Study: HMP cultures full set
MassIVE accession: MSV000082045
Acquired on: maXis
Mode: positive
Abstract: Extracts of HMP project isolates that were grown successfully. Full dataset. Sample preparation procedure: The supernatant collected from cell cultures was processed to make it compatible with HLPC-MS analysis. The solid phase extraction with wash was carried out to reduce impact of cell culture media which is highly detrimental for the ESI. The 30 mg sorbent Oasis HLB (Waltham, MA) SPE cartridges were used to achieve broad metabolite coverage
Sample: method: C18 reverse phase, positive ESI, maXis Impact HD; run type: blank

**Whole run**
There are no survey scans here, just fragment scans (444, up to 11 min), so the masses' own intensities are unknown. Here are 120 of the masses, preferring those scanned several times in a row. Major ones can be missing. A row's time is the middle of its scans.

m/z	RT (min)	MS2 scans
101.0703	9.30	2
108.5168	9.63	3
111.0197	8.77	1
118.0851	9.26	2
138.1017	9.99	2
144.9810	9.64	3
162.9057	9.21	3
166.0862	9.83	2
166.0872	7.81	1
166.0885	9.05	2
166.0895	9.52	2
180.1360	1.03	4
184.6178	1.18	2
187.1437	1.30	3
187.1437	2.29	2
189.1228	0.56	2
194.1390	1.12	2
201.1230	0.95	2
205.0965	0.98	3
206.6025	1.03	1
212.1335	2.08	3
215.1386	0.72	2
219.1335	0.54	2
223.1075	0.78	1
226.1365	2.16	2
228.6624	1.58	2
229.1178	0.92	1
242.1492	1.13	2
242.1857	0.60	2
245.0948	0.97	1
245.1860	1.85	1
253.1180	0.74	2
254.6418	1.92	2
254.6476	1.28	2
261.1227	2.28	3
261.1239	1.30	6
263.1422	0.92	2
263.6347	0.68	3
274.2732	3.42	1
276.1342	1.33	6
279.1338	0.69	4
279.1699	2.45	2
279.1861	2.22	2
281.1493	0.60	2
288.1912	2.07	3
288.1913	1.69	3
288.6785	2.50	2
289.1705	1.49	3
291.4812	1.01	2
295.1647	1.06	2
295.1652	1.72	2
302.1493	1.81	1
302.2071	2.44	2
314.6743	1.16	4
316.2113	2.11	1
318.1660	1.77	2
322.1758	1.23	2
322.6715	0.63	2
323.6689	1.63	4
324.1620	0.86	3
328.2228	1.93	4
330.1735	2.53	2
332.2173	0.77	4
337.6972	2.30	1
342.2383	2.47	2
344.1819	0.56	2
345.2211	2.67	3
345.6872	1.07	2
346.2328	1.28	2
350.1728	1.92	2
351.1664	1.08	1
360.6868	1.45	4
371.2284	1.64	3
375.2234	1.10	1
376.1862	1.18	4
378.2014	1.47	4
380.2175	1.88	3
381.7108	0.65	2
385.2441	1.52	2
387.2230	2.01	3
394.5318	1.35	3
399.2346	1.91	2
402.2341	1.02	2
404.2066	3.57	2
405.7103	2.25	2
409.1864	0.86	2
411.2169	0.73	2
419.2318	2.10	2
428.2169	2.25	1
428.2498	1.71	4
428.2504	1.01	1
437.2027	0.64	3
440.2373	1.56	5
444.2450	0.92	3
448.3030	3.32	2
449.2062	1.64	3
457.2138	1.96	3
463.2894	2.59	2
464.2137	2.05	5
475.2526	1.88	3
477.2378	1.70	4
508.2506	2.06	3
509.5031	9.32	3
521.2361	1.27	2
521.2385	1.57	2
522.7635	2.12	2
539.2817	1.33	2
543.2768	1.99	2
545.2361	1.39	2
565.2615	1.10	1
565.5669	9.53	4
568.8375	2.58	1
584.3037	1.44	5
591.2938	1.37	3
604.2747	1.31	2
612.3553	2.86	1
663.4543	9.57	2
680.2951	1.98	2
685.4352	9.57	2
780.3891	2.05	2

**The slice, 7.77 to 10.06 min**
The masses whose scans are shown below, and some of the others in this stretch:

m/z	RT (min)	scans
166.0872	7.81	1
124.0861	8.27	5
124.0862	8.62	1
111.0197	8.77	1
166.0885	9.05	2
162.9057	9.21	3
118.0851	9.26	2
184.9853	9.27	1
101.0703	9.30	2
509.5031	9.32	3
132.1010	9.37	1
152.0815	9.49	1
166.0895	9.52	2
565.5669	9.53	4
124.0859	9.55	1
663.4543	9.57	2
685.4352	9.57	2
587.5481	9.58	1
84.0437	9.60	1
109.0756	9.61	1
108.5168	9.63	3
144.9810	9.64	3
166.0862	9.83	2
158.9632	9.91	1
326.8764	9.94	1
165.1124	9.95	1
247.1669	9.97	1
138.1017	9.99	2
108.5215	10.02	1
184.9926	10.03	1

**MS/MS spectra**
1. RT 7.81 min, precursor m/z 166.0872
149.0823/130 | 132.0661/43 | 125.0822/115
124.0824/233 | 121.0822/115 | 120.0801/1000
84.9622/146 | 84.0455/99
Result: Ion formula probably C9H12NO2+. This scan alone may not settle the call.
Chance of each structure for C9H11NO2 [M+H]+:
- 0.47 Phenylalanine, NC(Cc1ccccc1)C(=O)O
- 0.53 none of these
Fragment ions:
- 149.0823: C9H11NO+•

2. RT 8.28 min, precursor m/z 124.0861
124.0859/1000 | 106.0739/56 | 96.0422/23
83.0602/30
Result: The ion is C6H10N3+. This scan alone may not settle the call.

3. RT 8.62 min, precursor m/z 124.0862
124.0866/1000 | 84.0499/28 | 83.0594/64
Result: The ion is C6H10N3+. This scan alone may not settle the call.
Fragment ions:
- 124.0866: C6H10N3+ precursor
- 83.0594: C4H7N2+

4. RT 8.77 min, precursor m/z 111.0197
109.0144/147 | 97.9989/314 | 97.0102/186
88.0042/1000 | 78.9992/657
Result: Ion formula probably C2H8O3P+. This scan alone may not settle the call. Some main peaks are unassigned, so the spectrum may be mixed.

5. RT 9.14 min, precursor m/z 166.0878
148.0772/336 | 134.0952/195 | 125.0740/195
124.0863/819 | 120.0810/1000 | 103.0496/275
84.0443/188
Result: Losses from the precursor: H2O to 148.0772. Small ions: 84.0443 C4H6NO+.

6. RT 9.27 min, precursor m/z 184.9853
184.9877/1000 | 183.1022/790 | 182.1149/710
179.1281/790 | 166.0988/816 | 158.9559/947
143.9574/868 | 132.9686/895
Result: Reads as inorganic or metal-containing ion. This scan alone may not settle the call.

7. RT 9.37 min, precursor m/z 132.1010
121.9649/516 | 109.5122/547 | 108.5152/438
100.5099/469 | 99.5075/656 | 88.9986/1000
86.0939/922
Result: Ion formula probably C6H14NO2+. Some main peaks are unassigned, so the spectrum may be mixed.

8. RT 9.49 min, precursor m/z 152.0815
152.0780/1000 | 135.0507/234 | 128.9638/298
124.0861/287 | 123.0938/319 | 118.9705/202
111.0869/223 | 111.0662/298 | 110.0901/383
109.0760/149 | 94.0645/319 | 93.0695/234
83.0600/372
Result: Likely formula C7H9N3O ([M+H]+, ion C7H10N3O+).

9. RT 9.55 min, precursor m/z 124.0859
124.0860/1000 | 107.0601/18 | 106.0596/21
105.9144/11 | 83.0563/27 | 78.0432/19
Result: The ion is C6H10N3+. This scan alone may not settle the call.

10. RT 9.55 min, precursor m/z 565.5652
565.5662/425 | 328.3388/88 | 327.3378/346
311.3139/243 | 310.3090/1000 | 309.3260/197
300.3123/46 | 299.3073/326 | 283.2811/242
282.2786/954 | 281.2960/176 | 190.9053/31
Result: Likely N-[2-(hexadecanoylamino)ethyl]octadecanamide, CCCCCCCCCCCCCCCCCC(=O)NCCNC(=O)CCCCCCCCCCCCCCC or a close isomer (C36H72N2O2, [M+H]+). Class: Fatty Acyls.
Fragment ions:
- 565.5662: C36H73N2O2+ precursor
- 327.3378: C20H43N2O+
- 310.3090: C20H40NO+
- 309.3260: C20H41N2+
- 282.2786: C18H36NO+

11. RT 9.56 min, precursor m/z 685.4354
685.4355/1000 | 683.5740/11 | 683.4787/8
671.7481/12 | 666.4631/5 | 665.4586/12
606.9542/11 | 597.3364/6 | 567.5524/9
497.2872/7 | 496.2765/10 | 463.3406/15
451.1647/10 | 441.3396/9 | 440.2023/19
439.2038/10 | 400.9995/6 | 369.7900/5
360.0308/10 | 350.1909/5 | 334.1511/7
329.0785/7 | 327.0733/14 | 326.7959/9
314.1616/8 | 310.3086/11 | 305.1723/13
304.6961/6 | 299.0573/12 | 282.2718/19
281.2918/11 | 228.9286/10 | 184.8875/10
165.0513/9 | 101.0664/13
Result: Ion formula probably C42H63NaO4P+. This scan alone may not settle the call.

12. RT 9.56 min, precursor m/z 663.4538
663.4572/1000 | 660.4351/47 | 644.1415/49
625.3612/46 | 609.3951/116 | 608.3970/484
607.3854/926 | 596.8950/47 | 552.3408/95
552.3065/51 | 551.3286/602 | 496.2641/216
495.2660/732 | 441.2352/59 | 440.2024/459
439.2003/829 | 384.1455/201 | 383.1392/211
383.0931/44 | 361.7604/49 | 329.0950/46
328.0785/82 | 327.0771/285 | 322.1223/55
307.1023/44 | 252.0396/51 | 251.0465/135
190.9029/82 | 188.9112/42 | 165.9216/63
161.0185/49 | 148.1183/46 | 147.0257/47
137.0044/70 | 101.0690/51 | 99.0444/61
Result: Best formula C42H63O4P as [M+H]+; not identified further.
Fragment ions:
- 663.4572: C42H64O4P+ precursor
- 608.3970: C38H57O4P+•
- 607.3854: C38H56O4P+
- 551.3286: C34H48O4P+
- 495.2660: C30H40O4P+
- 439.2003: C26H32O4P+
- 384.1455: C22H25O4P+•
- 383.1392: C22H24O4P+

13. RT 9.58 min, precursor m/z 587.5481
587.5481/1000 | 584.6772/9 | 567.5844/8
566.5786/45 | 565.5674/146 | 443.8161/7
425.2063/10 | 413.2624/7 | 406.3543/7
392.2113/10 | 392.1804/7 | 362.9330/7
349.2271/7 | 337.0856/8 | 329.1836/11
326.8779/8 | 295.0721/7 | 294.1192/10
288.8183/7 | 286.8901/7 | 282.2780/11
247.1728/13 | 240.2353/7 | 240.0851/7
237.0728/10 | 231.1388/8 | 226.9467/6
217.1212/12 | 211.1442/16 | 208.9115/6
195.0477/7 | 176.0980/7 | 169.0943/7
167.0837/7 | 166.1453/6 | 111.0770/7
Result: Appears at about the same time as scan 10, and the two masses fit one molecule, C36H72N2O2, as [M+H]+ there and [M+Na]+ here. So this ion is probably C36H72N2NaO2+.

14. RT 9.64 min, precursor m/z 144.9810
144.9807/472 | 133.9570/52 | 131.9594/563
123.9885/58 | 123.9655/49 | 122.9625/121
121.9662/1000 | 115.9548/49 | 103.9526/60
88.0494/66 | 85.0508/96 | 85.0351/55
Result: Reads as inorganic or metal-containing ion.

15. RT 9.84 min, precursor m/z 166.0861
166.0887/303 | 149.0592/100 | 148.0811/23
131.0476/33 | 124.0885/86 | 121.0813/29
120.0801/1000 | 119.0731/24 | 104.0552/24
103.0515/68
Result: Likely Phenylalanine, NC(Cc1ccccc1)C(=O)O (C9H11NO2, [M+H]+). Class: Carboxylic acids and derivatives.
Chance of each structure for C9H11NO2 [M+H]+:
- 0.71 Phenylalanine, NC(Cc1ccccc1)C(=O)O
- 0.29 none of these
Fragment ions:
- 149.0592: C9H9O2+

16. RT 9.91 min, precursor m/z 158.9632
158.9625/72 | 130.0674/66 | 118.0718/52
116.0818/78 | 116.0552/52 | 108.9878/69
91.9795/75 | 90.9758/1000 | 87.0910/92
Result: Reads as salt cluster ion. This scan alone may not settle the call.

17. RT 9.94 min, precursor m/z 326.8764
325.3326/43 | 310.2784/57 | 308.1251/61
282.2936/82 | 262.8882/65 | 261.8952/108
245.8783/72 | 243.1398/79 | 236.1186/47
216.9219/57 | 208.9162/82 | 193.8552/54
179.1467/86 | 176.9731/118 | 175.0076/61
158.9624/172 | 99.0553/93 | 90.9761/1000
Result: Reads as salt cluster ion (C2H6O6Cl2Na4K+).

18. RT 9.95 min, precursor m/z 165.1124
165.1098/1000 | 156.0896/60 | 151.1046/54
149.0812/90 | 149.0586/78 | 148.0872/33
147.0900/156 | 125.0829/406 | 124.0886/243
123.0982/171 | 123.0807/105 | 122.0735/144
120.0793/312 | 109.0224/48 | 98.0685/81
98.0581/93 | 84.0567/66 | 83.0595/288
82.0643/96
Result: The ion at 83.0595 would be the monomer if this is a proton-bound dimer. Small ions: 83.0595 C4H7N2+, 82.0643 C5H8N+.

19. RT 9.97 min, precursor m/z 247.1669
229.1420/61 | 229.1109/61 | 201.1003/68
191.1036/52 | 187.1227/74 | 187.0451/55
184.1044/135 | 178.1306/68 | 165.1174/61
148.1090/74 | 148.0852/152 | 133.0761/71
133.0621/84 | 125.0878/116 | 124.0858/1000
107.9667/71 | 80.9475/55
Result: The ion is C12H19N6+. This scan alone may not settle the call.
Fragment ions:
- 191.1036: C8H11N6+
- 148.0852: C8H10N3+
- 133.0761: C8H9N2+
- 124.0858: C6H10N3+

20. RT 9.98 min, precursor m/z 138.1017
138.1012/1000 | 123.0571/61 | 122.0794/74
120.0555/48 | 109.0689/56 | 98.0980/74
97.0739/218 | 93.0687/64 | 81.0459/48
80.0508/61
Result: The ion is C7H12N3+. This scan alone may not settle the call.

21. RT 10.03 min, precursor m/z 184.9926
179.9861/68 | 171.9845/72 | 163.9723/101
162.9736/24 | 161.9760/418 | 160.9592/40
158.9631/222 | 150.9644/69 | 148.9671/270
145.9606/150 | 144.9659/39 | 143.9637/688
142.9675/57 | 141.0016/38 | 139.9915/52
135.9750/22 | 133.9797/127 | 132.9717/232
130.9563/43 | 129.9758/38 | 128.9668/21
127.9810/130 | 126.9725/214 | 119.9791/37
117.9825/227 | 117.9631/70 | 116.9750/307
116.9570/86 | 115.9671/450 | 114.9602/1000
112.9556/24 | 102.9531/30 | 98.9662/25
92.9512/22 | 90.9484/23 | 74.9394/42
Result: Reads as inorganic or metal-containing ion.

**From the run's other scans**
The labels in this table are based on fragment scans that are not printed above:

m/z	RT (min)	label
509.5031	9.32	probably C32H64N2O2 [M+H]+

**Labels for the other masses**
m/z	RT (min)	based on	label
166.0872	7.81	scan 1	tentatively C9H12NO2+
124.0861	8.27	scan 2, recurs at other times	probably C6H10N3+ (perhaps background, or a peak's tail)
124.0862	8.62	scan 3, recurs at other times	probably C6H10N3+ (perhaps background, or a peak's tail)
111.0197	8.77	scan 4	tentatively C2H8O3P+ (the spectrum may be mixed)
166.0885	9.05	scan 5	unassigned
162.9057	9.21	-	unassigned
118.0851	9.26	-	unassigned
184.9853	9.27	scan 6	probably an inorganic or metal-containing ion
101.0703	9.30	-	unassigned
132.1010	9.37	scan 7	tentatively C6H14NO2+ (the spectrum may be mixed)
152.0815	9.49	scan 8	probably C7H9N3O [M+H]+
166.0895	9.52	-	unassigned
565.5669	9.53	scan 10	likely N-[2-(hexadecanoylamino)ethyl]octadecanamide or an isomer, C36H72N2O2 [M+H]+, usually a lab contaminant
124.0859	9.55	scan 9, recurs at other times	probably C6H10N3+ (perhaps background, or a peak's tail)
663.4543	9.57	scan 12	probably C42H63O4P [M+H]+
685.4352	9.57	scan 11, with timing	probably [M+Na]+ of the molecule that gives 663.4543 (C42H63O4P)
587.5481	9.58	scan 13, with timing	probably [M+Na]+ of the molecule that gives 565.5669 (likely N-[2-(hexadecanoylamino)ethyl]octadecanamide or an isomer), usually a lab contaminant
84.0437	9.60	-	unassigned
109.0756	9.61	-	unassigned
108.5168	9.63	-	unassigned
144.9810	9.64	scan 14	probably an inorganic or metal-containing ion
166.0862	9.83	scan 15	likely Phenylalanine, C9H11NO2 [M+H]+
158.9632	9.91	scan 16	probably a salt cluster ion
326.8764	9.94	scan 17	probably a salt cluster ion
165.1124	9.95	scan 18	unassigned
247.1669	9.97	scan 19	probably C12H19N6+
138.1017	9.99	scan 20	probably C7H12N3+
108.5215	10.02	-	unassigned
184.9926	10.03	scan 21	probably an inorganic or metal-containing ion

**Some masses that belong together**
- At 9.53 min, 2 masses probably come from one molecule, likely N-[2-(hexadecanoylamino)ethyl]octadecanamide or an isomer (C36H72N2O2), usually a lab contaminant: 565.5669 [M+H]+ and 587.5481 [M+Na]+.
- At 9.57 min, 2 masses probably come from one molecule, C42H63O4P: 663.4543 [M+H]+ and 685.4352 [M+Na]+.